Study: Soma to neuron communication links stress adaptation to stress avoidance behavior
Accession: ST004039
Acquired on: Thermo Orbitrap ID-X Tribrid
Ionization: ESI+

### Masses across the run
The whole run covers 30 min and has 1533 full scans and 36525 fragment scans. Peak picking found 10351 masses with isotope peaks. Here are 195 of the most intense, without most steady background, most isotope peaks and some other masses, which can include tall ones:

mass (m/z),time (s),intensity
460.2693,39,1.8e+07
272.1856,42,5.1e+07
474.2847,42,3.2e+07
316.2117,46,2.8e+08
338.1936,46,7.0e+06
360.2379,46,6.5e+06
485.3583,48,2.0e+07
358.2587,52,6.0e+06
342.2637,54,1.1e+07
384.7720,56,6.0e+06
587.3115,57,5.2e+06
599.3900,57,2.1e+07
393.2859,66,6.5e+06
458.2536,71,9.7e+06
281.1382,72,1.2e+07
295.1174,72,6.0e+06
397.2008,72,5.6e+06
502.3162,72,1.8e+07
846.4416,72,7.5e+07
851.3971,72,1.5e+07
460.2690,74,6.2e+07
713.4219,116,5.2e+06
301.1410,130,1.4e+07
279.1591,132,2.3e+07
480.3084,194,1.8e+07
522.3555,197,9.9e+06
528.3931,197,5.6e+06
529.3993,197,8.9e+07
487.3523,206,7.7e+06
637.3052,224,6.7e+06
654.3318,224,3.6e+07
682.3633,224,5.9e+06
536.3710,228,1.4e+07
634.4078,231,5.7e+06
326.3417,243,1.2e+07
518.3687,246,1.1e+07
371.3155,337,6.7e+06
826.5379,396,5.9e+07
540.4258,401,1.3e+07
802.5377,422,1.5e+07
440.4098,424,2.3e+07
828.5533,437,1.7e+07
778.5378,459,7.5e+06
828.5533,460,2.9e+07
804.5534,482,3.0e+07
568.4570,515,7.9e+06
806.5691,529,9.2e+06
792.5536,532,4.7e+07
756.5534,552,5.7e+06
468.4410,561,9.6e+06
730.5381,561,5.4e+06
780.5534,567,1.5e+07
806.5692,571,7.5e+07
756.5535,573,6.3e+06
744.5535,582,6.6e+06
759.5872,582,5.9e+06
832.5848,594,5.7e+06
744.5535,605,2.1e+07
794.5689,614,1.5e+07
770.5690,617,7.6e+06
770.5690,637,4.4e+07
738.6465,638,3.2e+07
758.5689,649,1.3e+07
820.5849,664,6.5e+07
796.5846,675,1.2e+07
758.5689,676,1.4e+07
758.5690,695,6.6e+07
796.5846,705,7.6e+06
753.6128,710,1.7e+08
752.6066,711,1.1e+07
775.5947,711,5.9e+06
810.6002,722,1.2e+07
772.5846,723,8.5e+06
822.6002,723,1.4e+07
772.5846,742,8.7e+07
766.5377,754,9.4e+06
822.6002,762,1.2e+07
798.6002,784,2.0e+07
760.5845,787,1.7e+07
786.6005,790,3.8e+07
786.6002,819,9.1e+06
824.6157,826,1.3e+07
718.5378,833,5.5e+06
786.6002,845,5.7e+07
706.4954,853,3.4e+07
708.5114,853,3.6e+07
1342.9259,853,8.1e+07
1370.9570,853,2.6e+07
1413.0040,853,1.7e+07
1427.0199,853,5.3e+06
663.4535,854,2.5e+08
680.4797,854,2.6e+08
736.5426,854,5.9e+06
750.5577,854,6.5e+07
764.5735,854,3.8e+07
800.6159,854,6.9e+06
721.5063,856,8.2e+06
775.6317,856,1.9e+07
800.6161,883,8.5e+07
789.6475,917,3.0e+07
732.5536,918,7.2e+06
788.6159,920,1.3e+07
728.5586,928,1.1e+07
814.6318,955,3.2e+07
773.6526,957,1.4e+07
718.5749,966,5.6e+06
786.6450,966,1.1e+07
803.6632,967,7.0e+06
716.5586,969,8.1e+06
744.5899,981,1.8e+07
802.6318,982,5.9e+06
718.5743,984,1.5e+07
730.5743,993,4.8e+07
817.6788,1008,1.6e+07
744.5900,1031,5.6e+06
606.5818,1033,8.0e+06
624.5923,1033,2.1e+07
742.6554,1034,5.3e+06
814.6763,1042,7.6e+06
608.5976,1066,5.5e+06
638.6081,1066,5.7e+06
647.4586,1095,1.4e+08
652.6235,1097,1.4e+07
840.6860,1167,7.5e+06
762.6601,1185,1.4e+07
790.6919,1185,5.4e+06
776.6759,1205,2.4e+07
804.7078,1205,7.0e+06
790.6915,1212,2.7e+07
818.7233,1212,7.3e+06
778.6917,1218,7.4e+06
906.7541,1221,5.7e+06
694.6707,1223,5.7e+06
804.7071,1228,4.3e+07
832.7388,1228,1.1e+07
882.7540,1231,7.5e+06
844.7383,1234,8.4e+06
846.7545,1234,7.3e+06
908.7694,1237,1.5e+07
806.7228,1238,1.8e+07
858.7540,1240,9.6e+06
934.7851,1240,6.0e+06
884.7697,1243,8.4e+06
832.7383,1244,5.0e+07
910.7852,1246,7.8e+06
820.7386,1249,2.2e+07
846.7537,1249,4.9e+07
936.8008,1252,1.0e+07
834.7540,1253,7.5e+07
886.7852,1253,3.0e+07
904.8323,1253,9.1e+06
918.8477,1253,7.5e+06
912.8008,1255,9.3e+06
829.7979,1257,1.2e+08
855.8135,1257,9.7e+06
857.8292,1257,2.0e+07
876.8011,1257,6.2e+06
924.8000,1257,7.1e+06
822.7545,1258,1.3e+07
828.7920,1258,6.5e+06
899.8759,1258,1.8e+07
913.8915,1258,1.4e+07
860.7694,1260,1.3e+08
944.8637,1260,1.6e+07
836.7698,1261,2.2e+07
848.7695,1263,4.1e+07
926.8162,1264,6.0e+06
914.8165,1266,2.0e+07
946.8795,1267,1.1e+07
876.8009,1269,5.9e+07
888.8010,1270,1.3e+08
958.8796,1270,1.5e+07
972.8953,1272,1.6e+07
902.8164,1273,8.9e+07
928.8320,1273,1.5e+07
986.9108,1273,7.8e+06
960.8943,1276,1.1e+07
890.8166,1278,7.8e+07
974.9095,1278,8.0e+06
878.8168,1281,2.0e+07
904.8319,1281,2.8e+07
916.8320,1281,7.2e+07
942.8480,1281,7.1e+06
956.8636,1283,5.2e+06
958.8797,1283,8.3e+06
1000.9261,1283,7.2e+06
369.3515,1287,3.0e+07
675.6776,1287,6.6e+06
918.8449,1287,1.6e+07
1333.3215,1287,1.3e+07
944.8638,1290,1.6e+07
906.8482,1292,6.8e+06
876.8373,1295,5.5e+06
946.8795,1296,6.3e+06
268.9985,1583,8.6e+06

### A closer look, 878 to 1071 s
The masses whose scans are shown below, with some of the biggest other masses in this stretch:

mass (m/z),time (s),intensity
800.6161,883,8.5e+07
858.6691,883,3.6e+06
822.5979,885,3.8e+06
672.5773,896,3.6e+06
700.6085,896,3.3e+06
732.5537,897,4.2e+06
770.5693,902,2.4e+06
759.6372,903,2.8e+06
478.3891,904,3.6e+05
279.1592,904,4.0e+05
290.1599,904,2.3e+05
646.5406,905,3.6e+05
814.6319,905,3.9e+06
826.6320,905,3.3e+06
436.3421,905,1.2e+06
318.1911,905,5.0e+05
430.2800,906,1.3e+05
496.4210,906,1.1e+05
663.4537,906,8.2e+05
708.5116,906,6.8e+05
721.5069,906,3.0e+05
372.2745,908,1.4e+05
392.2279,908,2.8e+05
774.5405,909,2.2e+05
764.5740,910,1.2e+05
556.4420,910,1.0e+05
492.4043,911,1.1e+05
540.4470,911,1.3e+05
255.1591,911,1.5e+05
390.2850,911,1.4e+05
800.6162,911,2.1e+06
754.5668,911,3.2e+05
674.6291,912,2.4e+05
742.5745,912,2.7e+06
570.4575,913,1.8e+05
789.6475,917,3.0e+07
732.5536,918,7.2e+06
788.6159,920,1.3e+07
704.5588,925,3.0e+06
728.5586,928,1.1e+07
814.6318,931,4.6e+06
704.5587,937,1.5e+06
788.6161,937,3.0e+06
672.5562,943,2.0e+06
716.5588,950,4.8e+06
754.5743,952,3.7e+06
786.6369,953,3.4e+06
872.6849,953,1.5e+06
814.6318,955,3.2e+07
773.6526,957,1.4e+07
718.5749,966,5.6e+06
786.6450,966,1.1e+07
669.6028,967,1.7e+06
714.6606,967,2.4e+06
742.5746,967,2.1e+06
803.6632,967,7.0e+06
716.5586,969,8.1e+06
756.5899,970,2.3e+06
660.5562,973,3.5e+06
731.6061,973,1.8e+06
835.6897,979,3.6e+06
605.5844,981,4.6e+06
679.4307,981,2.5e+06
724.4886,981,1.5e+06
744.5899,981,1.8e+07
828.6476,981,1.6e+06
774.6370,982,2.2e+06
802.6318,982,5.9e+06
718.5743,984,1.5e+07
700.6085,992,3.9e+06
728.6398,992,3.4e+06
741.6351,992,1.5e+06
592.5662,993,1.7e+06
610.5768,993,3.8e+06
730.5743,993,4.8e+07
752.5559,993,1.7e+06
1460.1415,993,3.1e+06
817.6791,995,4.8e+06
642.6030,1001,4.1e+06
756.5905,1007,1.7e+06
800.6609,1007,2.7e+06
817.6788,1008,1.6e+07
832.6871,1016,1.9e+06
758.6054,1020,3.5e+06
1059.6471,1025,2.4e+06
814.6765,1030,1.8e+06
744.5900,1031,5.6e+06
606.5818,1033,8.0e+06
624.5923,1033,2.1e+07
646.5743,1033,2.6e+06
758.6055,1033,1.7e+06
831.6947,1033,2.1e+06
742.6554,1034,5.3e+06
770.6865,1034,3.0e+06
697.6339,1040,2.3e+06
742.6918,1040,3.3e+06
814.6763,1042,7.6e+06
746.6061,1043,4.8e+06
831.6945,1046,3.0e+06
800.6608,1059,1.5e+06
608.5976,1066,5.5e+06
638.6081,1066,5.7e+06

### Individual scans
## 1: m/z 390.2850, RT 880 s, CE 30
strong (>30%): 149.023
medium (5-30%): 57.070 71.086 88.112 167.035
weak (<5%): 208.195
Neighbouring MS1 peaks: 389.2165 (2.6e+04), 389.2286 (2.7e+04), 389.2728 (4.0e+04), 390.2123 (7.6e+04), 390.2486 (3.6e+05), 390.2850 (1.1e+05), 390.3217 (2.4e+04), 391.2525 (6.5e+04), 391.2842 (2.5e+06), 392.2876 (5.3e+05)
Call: Small ions: 88.112 C5H14N+, 71.086 C5H11+, 57.070 C4H9+. The spectrum may be mixed.

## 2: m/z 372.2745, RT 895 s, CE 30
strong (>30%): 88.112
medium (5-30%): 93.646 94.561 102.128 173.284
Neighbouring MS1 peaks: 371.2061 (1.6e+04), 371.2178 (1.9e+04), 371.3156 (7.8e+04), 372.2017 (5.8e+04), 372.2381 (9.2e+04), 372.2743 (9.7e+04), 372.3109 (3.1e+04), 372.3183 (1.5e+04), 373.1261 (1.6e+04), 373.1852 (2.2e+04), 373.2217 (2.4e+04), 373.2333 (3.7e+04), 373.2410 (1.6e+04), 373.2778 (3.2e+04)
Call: Ion formula probably C20H38NO5+. The spectrum may be mixed.
Peak formulas, by exact mass: 102.128 = C6H16N+ | 88.112 = C5H14N+

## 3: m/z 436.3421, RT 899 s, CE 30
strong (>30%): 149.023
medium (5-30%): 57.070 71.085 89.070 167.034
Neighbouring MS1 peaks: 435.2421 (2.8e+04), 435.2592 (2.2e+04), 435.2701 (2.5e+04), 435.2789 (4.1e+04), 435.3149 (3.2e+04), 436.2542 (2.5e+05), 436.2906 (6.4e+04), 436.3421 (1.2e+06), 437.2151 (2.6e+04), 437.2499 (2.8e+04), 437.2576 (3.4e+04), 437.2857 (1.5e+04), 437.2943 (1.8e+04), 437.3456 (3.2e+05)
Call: C26H46NO4+; most likely C26H42O4 as [M+NH4]+. No structure assigned.
Possible structures for C26H42O4 [M+NH4]+ (probability): Dinonyl phthalate, CCCCCCCCCOC(=O)c1ccccc1C(=O)OCCCCCCCCC (11%) | Octyl decyl phthalate, CCCCCCCCCCOC(=O)c1ccccc1C(=O)OCCCCCCCC (5%) | 1-O-heptyl 2-O-undecyl benzene-1,2-dicarboxylate, CCCCCCCCCCCOC(=O)c1ccccc1C(=O)OCCCCCCC (4%) | bis(2-ethylheptyl) benzene-1,2-dicarboxylate, CCCCCC(CC)COC(=O)c1ccccc1C(=O)OCC(CC)CCCCC (3%) | none of these (77%)
Peak formulas, by exact mass: 167.034 = C8H7O4+ | 149.023 = C8H5O3+ | 71.085 = C5H11+ | 57.070 = C4H9+

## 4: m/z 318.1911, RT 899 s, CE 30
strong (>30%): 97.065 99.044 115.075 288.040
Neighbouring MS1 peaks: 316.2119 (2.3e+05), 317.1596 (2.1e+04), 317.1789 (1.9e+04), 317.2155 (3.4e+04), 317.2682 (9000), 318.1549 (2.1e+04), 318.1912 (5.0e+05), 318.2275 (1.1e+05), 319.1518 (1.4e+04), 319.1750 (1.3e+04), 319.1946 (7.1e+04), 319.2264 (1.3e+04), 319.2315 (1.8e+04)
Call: Ion formula probably C15H28NO6+.
Peak formulas, by exact mass: 115.075 = C6H11O2+ | 99.044 = C5H7O2+ | 97.065 = C6H9O+

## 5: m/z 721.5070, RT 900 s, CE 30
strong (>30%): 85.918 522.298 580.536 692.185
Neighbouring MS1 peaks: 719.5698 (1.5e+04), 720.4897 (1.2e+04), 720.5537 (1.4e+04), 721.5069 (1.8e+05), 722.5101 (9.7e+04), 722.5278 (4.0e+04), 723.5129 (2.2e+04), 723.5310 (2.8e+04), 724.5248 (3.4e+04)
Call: Ion formula probably C44H70N2O4P+. This ion alone may not settle the call.

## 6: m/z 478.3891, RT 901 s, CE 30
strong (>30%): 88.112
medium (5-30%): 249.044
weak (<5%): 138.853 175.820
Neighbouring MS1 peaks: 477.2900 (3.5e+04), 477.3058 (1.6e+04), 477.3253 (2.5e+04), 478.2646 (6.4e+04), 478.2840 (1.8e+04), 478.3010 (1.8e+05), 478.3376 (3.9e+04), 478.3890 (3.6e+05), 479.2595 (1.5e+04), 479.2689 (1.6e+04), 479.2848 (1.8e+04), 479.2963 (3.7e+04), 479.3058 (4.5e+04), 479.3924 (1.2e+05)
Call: Ion formula probably C29H52NO4+. Class: Steroids and steroid derivatives.
Peak formulas, by exact mass: 88.112 = C5H14N+

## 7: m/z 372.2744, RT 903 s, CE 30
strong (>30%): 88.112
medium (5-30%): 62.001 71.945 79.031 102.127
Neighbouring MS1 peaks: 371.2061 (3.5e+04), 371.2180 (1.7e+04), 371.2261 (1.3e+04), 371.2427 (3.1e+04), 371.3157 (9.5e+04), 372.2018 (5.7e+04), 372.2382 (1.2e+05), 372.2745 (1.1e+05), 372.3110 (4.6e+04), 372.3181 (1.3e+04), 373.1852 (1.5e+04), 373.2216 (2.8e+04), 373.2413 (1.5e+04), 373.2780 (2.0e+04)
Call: Ion formula probably C20H38NO5+. The spectrum may be mixed.
Possible structures for C20H34O5 [M+NH4]+ (probability): PGD1, CCCCCC(O)C=CC1C(=O)CC(O)C1CCCCCCC(=O)O (26%) | alprostadil, CCCCCC(O)C=CC1C(O)CC(=O)C1CCCCCCC(=O)O (3%) | none of these (71%)
Peak formulas, by exact mass: 102.127 = C6H16N+ | 88.112 = C5H14N+

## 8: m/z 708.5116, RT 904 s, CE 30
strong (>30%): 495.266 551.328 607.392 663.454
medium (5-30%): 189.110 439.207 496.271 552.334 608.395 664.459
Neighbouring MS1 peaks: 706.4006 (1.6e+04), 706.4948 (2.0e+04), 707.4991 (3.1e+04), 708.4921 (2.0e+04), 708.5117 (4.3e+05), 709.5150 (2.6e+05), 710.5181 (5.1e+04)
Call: Ranked ion formulas (unconfirmed): C44H71NO4P+ 0.33. Precursor loses C2H7N to 663.454.

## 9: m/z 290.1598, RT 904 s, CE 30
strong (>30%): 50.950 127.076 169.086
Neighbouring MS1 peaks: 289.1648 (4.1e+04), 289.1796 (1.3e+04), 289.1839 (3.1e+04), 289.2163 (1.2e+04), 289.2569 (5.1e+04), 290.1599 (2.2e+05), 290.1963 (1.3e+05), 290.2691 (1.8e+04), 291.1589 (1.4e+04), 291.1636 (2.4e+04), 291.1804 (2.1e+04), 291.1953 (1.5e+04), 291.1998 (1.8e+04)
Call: Ion formula probably C13H24NO6+.
Possible structures for C13H23NO6 [M+H]+ (probability): diethyl 2-[(2S)-4-methyl-1-nitropentan-2-yl]propanedioate, CCOC(=O)C(C(=O)OCC)C(CC(C)C)C[N+](=O)[O-] (26%) | none of these (74%)
Peak formulas, by exact mass: 169.086 = C9H13O3+ | 127.076 = C7H11O2+

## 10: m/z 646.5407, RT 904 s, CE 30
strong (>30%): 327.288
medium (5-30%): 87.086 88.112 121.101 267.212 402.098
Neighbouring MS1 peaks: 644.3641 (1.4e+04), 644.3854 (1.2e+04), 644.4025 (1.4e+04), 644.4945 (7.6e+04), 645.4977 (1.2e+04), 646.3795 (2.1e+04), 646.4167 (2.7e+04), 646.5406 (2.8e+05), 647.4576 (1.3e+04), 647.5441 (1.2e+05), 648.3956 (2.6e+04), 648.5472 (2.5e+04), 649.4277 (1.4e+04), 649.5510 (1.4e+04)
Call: Ion formula probably C40H72NO5+.
Peak formulas, by exact mass: 327.288 = C20H39O3+ | 121.101 = C9H13+

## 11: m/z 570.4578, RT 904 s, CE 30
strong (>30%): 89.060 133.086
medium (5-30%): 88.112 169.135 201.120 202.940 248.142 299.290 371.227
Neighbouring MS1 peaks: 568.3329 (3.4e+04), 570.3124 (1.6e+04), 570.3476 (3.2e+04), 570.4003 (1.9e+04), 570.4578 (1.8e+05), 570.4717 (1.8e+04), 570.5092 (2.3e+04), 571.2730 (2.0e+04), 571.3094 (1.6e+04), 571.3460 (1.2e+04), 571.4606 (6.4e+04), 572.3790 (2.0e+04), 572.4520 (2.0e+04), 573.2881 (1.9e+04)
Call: Ion formula C29H64NO9+; adduct and structure open. A better scan would help confirm this.
Peak formulas, by exact mass: 371.227 = C16H35O9+ | 133.086 = C6H13O3+ | 89.060 = C4H9O2+

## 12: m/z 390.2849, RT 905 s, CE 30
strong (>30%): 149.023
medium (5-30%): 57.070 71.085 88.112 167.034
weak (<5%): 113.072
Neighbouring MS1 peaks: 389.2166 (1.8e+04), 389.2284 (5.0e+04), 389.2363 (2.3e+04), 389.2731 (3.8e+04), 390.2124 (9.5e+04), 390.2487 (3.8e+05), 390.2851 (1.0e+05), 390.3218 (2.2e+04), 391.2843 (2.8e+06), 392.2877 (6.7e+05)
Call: Ion formula probably C20H40NO6+. This ion alone may not settle the call. The spectrum may be mixed.
Peak formulas, by exact mass: 167.034 = C8H7O4+ | 149.023 = C8H5O3+ | 88.112 = C5H14N+ | 71.085 = C5H11+ | 57.070 = C4H9+

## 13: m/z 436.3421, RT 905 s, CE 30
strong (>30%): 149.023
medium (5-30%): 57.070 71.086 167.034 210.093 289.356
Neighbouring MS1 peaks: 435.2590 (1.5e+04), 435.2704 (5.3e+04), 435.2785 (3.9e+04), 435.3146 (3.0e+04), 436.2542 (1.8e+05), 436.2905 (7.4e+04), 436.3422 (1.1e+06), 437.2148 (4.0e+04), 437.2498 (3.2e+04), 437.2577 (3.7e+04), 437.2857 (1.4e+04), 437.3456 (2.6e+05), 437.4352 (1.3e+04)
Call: C26H46NO4+; most likely C26H42O4 as [M+NH4]+. No structure assigned. Class: Benzene and substituted derivatives.
Possible structures for C26H42O4 [M+NH4]+ (probability): Dinonyl phthalate, CCCCCCCCCOC(=O)c1ccccc1C(=O)OCCCCCCCCC (11%) | Octyl decyl phthalate, CCCCCCCCCCOC(=O)c1ccccc1C(=O)OCCCCCCCC (5%) | 1-O-heptyl 2-O-undecyl benzene-1,2-dicarboxylate, CCCCCCCCCCCOC(=O)c1ccccc1C(=O)OCCCCCCC (4%) | bis(2-ethylheptyl) benzene-1,2-dicarboxylate, CCCCCC(CC)COC(=O)c1ccccc1C(=O)OCC(CC)CCCCC (3%) | none of these (77%)
Peak formulas, by exact mass: 167.034 = C8H7O4+ | 149.023 = C8H5O3+ | 71.086 = C5H11+ | 57.070 = C4H9+

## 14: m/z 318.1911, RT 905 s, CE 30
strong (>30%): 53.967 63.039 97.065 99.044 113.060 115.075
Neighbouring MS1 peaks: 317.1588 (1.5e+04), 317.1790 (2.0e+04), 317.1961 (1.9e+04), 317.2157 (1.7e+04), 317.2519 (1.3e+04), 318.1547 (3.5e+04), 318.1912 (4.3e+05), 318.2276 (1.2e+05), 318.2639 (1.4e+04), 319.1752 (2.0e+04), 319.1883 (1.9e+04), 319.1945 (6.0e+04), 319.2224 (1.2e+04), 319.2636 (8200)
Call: C15H28NO6+; most likely C15H24O6 as [M+NH4]+. No structure assigned.
Peak formulas, by exact mass: 115.075 = C6H11O2+ | 113.060 = C6H9O2+ | 99.044 = C5H7O2+ | 97.065 = C6H9O+

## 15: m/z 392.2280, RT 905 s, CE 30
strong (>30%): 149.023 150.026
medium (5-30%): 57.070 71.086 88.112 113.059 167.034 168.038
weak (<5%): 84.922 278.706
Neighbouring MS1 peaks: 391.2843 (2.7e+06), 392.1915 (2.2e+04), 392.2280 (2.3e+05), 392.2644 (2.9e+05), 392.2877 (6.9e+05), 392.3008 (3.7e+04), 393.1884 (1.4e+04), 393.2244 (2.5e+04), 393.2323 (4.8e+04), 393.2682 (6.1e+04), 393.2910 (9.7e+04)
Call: Ion formula probably C18H34NO8+. This spectrum alone may not be enough to confirm it. The spectrum may be mixed.
Peak formulas, by exact mass: 167.034 = C8H7O4+ | 149.023 = C8H5O3+ | 113.059 = C6H9O2+ | 71.086 = C5H11+ | 57.070 = C4H9+

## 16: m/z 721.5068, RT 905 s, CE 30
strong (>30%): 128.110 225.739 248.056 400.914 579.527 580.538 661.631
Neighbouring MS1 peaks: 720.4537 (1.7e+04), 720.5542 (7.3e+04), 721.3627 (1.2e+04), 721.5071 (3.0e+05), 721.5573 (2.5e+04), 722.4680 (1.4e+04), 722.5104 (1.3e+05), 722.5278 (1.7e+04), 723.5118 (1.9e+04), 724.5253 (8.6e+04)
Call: Ion formula probably C44H70N2O4P+. This ion alone may not settle the call.

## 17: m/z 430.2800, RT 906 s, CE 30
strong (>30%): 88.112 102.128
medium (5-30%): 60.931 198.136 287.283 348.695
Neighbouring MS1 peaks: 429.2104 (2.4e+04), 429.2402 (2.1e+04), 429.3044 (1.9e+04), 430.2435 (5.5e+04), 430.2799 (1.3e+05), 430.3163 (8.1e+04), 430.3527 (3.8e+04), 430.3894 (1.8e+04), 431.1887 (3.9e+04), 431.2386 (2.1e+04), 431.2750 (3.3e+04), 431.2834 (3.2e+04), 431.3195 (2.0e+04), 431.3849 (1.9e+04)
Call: Small ions: 102.128 C6H16N+, 88.112 C5H14N+. The spectrum may be mixed.

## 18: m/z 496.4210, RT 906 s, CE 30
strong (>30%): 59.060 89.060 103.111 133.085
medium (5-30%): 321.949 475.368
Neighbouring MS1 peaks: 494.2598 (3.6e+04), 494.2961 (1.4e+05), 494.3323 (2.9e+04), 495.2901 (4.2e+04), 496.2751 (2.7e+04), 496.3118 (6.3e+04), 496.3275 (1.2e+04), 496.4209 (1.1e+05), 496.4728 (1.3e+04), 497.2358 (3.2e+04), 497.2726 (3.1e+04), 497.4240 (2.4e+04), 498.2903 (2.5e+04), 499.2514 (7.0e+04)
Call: C26H58NO7+; most likely C26H54O7 as [M+NH4]+. No structure assigned. A better scan would help confirm this. The spectrum may be mixed.
Possible structures for C26H54O7 [M+NH4]+ (probability): 3,6,9,12,15,18-Hexaoxadotriacontan-1-ol, CCCCCCCCCCCCCCOCCOCCOCCOCCOCCOCCO (34%) | none of these (66%)
Peak formulas, by exact mass: 103.111 = C6H15O+

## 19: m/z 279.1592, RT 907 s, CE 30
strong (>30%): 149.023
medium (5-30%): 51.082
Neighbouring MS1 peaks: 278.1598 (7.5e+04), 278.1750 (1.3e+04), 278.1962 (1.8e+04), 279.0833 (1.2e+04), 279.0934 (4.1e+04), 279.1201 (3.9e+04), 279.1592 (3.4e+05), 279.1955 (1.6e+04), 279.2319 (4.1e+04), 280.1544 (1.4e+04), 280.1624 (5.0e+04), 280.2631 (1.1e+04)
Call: Ion formula C16H23O4+; adduct and structure open. A better scan would help confirm this.
Possible structures for C16H22O4 [M+H]+ (probability): Dibutyl phthalate, CCCCOC(=O)c1ccccc1C(=O)OCCCC (29%) | Diisobutyl phthalate, CC(C)COC(=O)c1ccccc1C(=O)OCC(C)C (9%) | Octyl hydrogen phthalate, CCCCCCCCOC(=O)c1ccccc1C(=O)O (6%) | none of these (56%)
Peak formulas, by exact mass: 149.023 = C8H5O3+

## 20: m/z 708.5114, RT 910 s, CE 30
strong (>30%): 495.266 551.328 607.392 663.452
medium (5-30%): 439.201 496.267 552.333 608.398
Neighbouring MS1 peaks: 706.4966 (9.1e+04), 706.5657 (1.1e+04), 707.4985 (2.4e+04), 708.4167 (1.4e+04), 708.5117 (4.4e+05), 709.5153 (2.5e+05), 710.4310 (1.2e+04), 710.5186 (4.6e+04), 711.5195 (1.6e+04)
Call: Ranked ion formulas (unconfirmed): C44H71NO4P+ 0.37. Precursor loses C2H7N to 663.452.

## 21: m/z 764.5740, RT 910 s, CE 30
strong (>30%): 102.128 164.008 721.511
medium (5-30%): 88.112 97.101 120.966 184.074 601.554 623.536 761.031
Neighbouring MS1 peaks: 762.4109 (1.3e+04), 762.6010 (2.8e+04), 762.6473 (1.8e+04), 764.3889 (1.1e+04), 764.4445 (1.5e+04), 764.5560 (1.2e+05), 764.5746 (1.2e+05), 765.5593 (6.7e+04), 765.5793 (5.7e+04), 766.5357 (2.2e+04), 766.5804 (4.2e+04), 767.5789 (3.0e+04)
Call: Small ions: 102.128 C6H16N+, 97.101 C7H13+, 88.112 C5H14N+. The spectrum may be mixed.

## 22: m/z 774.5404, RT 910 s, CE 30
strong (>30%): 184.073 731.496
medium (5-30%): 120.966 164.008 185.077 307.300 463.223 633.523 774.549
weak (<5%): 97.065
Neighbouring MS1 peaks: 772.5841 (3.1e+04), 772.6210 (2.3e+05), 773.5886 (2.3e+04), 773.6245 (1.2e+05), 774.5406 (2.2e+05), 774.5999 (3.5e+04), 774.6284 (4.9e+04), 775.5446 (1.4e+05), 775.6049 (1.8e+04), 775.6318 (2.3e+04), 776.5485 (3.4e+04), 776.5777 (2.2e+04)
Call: Ion formula probably C43H78NNaO7P+. This ion alone may not settle the call.
Peak formulas, by exact mass: 774.549 = precursor | 731.496 = C41H73NaO7P+ | 307.300 = C21H39O+ | 164.008 = C2H8NNaO4P+ | 97.065 = C6H9O+

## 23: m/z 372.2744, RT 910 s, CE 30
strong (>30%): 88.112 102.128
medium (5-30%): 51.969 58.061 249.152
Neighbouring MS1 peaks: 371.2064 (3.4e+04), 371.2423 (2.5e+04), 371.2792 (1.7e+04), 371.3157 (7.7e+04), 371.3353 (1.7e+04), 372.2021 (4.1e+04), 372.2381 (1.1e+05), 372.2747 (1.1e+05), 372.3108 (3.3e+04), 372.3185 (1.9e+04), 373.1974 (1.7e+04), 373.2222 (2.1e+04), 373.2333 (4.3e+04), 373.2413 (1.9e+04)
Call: Ion formula probably C20H38NO5+. The spectrum may be mixed.
Peak formulas, by exact mass: 102.128 = C6H16N+ | 88.112 = C5H14N+

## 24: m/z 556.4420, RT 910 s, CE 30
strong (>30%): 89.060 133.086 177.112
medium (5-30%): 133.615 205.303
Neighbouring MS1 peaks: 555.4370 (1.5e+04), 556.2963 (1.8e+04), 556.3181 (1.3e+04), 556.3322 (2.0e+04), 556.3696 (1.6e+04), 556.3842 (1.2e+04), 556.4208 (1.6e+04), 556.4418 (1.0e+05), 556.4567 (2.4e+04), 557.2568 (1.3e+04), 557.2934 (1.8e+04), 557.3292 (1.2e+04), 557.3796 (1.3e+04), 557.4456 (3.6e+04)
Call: Tentatively Octaethylene glycol monododecyl ether, CCCCCCCCCCCCOCCOCCOCCOCCOCCOCCOCCOCCO or a related isomer (C28H58O9, [M+NH4]+). Class: Organooxygen compounds. The spectrum may be mixed.
Possible structures for C28H58O9 [M+NH4]+ (probability): Octaethylene glycol monododecyl ether, CCCCCCCCCCCCOCCOCCOCCOCCOCCOCCOCCOCCO (45%) | none of these (55%)
Peak formulas, by exact mass: 177.112 = C8H17O4+ | 133.086 = C6H13O3+ | 89.060 = C4H9O2+

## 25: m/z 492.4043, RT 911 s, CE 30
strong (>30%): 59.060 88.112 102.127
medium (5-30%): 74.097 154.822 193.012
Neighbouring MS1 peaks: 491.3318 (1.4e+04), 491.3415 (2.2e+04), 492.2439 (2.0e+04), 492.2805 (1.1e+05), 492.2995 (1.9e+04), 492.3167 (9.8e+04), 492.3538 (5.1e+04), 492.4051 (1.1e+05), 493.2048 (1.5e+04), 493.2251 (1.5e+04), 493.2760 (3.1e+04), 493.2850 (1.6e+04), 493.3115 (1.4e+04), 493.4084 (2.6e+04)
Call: Ion formula probably C30H54NO4+. The spectrum may be mixed.

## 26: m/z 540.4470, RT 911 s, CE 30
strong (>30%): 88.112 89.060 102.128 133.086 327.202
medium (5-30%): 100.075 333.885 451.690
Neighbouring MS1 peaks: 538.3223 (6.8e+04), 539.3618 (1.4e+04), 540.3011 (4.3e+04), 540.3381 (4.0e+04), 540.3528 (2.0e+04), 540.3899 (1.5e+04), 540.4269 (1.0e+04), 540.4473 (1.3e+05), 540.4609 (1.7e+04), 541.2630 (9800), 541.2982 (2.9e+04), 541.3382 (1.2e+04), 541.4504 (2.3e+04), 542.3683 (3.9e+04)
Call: Ion formula probably C28H62NO8+. The spectrum may be mixed.

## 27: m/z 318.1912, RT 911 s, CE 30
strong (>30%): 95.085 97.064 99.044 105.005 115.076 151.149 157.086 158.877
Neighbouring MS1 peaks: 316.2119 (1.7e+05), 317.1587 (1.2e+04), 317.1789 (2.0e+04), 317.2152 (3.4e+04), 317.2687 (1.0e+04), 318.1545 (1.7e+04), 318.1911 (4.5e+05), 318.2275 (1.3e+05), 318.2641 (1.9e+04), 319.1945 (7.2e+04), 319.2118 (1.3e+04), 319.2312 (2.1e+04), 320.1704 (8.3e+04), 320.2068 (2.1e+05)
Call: Ion formula probably C15H28NO6+. A better scan would help confirm this.
Peak formulas, by exact mass: 157.086 = C8H13O3+ | 115.076 = C6H11O2+ | 99.044 = C5H7O2+ | 97.064 = C6H9O+ | 95.085 = C7H11+

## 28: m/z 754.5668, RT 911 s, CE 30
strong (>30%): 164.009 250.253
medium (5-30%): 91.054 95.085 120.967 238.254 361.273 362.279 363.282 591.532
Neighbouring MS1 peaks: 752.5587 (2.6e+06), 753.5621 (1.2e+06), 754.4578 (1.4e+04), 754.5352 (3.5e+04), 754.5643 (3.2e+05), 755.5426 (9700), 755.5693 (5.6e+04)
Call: Small ions: 95.085 C7H11+, 91.054 C7H7+. Commonly read as 91.054 (benzyl or tropylium), though other structures fit.

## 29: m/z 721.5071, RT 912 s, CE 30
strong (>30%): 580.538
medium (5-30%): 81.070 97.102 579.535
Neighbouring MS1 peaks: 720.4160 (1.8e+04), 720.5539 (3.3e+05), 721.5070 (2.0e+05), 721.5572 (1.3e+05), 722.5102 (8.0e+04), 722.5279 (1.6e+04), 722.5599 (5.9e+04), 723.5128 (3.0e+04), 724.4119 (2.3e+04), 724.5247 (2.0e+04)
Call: Ion formula probably C44H70N2O4P+. This ion alone may not settle the call.

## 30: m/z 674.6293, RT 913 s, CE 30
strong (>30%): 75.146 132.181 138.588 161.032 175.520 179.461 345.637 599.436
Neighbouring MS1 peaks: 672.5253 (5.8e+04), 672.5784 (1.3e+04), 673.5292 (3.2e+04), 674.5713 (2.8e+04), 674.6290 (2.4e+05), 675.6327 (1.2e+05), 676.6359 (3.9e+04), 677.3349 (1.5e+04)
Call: Ion formula probably C40H84NO6+. This ion alone may not settle the call. Much of the strong signal is not assigned to this ion.

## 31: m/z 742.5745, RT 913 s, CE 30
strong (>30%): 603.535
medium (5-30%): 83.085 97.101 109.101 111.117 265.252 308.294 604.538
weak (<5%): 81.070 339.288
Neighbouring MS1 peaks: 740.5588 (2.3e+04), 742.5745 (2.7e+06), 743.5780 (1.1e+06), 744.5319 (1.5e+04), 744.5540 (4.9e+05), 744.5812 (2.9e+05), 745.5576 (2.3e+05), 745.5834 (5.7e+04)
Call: Ion formula probably C42H81NO7P+.
Peak formulas, by exact mass: 603.535 = C39H71O4+ | 339.288 = C21H39O3+ | 308.294 = C20H38NO+ | 265.252 = C18H33O+ | 111.117 = C8H15+ | 109.101 = C8H13+ | 97.101 = C7H13+ | 83.085 = C6H11+ | 81.070 = C6H9+

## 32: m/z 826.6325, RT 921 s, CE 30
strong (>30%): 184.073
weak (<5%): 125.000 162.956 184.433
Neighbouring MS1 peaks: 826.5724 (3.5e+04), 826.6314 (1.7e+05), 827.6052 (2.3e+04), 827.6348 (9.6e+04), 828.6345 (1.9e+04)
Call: Ion formula probably C47H89NO8P+.
Peak formulas, by exact mass: 184.073 = C5H15NO4P+

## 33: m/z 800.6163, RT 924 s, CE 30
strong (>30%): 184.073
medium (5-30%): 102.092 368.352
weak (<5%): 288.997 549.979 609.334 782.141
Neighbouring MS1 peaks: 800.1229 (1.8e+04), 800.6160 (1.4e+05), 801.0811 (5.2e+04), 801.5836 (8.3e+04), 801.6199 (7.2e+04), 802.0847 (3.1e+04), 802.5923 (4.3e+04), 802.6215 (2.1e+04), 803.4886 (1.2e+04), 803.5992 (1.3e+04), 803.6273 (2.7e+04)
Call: Ion formula C45H87NO8P+; adduct and structure open.
Peak formulas, by exact mass: 368.352 = C23H46NO2+ | 184.073 = C5H15NO4P+ | 102.092 = C5H12NO+

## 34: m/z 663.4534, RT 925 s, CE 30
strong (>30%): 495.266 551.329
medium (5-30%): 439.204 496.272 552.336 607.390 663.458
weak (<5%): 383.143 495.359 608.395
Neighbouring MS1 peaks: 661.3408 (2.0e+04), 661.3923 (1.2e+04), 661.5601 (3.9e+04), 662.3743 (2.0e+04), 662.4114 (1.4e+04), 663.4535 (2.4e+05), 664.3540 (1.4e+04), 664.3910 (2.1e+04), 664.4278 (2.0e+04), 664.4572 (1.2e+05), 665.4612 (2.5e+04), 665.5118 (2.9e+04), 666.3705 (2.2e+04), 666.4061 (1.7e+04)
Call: Level 2: Tris(2,4-di-tert-butylphenyl)phosphate | C42H63O4P | [M+H]+ | CC(C)(C)c1ccc(OP(=O)(Oc2ccc(C(C)(C)C)cc2C(C)(C)C)Oc2ccc(C(C)(C)C)cc2C(C)(C)C)c(C(C)(C)C)c1.
Peak formulas, by exact mass: 663.458 = precursor | 607.390 = C38H56O4P+ | 551.329 = C34H48O4P+ | 495.266 = C30H40O4P+

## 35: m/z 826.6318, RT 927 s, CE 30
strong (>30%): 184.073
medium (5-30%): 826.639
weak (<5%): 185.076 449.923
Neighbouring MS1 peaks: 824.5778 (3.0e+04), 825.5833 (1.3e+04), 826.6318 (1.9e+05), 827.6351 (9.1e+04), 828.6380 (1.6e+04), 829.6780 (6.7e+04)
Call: Ion formula C47H89NO8P+; adduct and structure open.
Peak formulas, by exact mass: 826.639 = precursor | 184.073 = C5H15NO4P+

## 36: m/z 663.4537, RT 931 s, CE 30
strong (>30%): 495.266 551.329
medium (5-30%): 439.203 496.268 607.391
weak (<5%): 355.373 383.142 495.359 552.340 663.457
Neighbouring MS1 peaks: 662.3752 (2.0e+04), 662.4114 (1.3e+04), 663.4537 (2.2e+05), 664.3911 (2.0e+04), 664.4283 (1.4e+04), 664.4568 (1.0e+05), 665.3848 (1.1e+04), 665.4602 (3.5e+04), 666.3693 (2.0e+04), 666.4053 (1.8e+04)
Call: Tris(2,4-di-tert-butylphenyl)phosphate, C42H63O4P, [M+H]+, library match (level 2). SMILES CC(C)(C)c1ccc(OP(=O)(Oc2ccc(C(C)(C)C)cc2C(C)(C)C)Oc2ccc(C(C)(C)C)cc2C(C)(C)C)c(C(C)(C)C)c1.
Peak formulas, by exact mass: 663.457 = precursor | 607.391 = C38H56O4P+ | 551.329 = C34H48O4P+ | 495.266 = C30H40O4P+ | 439.203 = C26H32O4P+

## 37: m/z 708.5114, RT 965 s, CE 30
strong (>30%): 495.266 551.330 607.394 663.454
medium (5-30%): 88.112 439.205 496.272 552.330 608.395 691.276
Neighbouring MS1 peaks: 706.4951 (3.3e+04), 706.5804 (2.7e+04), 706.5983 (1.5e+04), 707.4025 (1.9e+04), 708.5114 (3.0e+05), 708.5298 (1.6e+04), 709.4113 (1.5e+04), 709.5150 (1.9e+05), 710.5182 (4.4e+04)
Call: Precursor loses C2H7N to 663.454. Small ions: 88.112 C5H14N+.

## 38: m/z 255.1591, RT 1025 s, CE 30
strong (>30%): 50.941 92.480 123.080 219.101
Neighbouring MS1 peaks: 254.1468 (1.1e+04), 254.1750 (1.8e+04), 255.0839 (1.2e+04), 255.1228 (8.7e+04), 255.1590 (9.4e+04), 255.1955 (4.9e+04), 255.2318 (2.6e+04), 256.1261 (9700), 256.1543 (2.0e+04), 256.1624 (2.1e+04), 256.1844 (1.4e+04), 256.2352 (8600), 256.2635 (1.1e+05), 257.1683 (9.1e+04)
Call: Ion formula probably C14H23O4+. A better scan would help confirm this. Much of the strong signal is not assigned to this ion. The spectrum may be mixed.

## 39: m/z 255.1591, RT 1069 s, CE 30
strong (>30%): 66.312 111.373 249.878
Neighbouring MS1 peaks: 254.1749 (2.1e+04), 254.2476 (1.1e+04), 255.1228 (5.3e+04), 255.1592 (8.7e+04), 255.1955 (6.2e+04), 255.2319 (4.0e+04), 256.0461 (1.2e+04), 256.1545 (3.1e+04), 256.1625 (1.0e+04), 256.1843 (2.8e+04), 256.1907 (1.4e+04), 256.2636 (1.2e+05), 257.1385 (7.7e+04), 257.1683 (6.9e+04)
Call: Ion formula probably C14H23O4+. A better scan would help confirm this. Much of the strong signal is not assigned to this ion. The spectrum may be mixed.

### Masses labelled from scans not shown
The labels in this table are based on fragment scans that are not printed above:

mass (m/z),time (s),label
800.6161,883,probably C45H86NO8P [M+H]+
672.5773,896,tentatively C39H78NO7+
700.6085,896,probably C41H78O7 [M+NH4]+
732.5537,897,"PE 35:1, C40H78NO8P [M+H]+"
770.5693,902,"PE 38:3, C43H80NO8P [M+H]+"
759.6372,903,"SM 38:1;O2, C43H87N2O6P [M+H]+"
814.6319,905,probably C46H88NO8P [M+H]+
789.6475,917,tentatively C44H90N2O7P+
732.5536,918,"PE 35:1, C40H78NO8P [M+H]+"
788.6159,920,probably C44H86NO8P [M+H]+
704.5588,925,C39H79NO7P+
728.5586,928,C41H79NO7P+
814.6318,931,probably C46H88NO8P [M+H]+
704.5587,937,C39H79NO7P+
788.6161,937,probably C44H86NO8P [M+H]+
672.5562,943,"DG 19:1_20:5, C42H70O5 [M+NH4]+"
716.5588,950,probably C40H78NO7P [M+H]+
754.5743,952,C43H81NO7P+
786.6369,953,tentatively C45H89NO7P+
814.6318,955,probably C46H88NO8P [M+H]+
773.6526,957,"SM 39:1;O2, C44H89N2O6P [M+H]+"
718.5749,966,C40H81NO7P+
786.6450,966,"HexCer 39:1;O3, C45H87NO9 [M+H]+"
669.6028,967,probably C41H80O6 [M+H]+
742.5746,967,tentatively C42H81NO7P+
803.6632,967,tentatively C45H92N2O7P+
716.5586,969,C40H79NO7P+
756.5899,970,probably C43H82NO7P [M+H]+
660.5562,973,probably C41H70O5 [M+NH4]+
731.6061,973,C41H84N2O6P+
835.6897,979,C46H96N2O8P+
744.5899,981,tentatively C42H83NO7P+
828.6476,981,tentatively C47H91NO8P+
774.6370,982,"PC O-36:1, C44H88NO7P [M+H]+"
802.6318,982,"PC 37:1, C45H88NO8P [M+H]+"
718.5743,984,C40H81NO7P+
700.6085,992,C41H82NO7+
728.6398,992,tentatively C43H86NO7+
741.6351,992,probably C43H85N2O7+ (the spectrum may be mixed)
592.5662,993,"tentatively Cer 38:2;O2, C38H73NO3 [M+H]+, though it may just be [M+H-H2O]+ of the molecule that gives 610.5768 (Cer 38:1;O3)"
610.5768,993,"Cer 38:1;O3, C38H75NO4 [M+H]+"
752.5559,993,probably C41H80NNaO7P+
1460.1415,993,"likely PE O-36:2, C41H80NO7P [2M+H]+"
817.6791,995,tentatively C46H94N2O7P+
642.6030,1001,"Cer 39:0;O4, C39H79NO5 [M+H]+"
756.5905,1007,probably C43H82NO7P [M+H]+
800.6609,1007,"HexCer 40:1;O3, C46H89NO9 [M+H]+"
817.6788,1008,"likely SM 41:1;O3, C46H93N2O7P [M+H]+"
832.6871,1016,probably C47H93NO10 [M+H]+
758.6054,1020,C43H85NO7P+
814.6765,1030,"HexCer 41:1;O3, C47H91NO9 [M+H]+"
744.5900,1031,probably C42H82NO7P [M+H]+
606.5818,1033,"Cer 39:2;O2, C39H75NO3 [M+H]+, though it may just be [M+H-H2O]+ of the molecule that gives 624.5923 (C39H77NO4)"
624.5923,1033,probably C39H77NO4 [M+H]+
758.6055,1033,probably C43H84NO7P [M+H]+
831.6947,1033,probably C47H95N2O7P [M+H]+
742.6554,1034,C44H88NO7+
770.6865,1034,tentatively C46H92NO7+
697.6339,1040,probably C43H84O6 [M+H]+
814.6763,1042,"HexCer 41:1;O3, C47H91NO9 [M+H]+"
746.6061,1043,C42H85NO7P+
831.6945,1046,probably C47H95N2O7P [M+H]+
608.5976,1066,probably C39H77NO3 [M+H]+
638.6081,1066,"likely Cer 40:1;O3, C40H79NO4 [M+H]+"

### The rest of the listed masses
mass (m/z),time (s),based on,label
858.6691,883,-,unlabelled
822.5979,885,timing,probably [M+Na]+ of the molecule that gives 800.6161 (C45H86NO8P)
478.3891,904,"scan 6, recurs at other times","tentatively C29H52NO4+ (perhaps background, or a peak's tail)"
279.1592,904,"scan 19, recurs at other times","probably C16H23O4+ (perhaps background, or a peak's tail)"
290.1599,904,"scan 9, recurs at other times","tentatively C13H24NO6+ (perhaps background, or a peak's tail)"
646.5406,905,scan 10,tentatively C40H72NO5+
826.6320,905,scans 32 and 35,tentatively C47H89NO8P+
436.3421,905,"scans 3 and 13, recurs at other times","probably C26H42O4 [M+NH4]+ (perhaps background, or a peak's tail)"
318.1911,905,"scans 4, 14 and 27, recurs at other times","probably C15H24O6 [M+NH4]+ (perhaps background, or a peak's tail)"
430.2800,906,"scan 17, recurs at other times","unlabelled (perhaps background, or a peak's tail)"
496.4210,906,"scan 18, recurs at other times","probably C26H54O7 [M+NH4]+ (the spectrum may be mixed) (perhaps background, or a peak's tail)"
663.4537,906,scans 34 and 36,"putatively Tris(2,4-di-tert-butylphenyl)phosphate, C42H63O4P [M+H]+, usually a lab contaminant"
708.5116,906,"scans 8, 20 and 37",unlabelled
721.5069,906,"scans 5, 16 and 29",tentatively C44H70N2O4P+
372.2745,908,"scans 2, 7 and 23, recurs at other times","tentatively C20H38NO5+ (the spectrum may be mixed) (perhaps background, or a peak's tail)"
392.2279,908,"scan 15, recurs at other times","tentatively C18H34NO8+ (the spectrum may be mixed) (perhaps background, or a peak's tail)"
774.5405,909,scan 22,tentatively C43H78NNaO7P+
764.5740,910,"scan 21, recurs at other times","unlabelled (perhaps background, or a peak's tail)"
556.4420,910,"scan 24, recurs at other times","tentatively Octaethylene glycol monododecyl ether or an isomer, C28H58O9 [M+NH4]+ (the spectrum may be mixed), usually a lab contaminant (perhaps background, or a peak's tail)"
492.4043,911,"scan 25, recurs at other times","tentatively C30H54NO4+ (the spectrum may be mixed) (perhaps background, or a peak's tail)"
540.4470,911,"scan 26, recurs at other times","tentatively C28H62NO8+ (the spectrum may be mixed) (perhaps background, or a peak's tail)"
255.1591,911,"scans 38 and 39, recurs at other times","tentatively C14H23O4+ (the spectrum may be mixed) (perhaps background, or a peak's tail)"
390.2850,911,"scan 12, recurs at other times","tentatively C20H40NO6+ (the spectrum may be mixed) (perhaps background, or a peak's tail)"
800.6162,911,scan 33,C45H87NO8P+
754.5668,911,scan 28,unlabelled
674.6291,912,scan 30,tentatively C40H84NO6+ (the spectrum may be mixed)
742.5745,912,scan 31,tentatively C42H81NO7P+
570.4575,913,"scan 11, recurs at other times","probably C29H64NO9+ (perhaps background, or a peak's tail)"
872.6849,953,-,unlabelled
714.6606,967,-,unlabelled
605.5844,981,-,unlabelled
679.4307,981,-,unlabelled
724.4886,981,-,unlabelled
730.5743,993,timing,probably [M+H]+ of the molecule that gives 1460.1415 (likely PE O-36:2)
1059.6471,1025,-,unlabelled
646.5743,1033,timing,probably [M+Na]+ of the molecule that gives 624.5923 (C39H77NO4)
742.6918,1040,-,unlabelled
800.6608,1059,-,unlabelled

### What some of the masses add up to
- At 883 s, 2 masses probably come from one molecule, C45H86NO8P: 800.6161 [M+H]+ and 822.5979 [M+Na]+.
- At 993 s, 2 masses probably come from one molecule, likely PE O-36:2 (C41H80NO7P): 1460.1415 [2M+H]+ and 730.5743 [M+H]+.
- At 1033 s, 2 masses probably come from one molecule, C39H77NO4: 624.5923 [M+H]+ and 646.5743 [M+Na]+.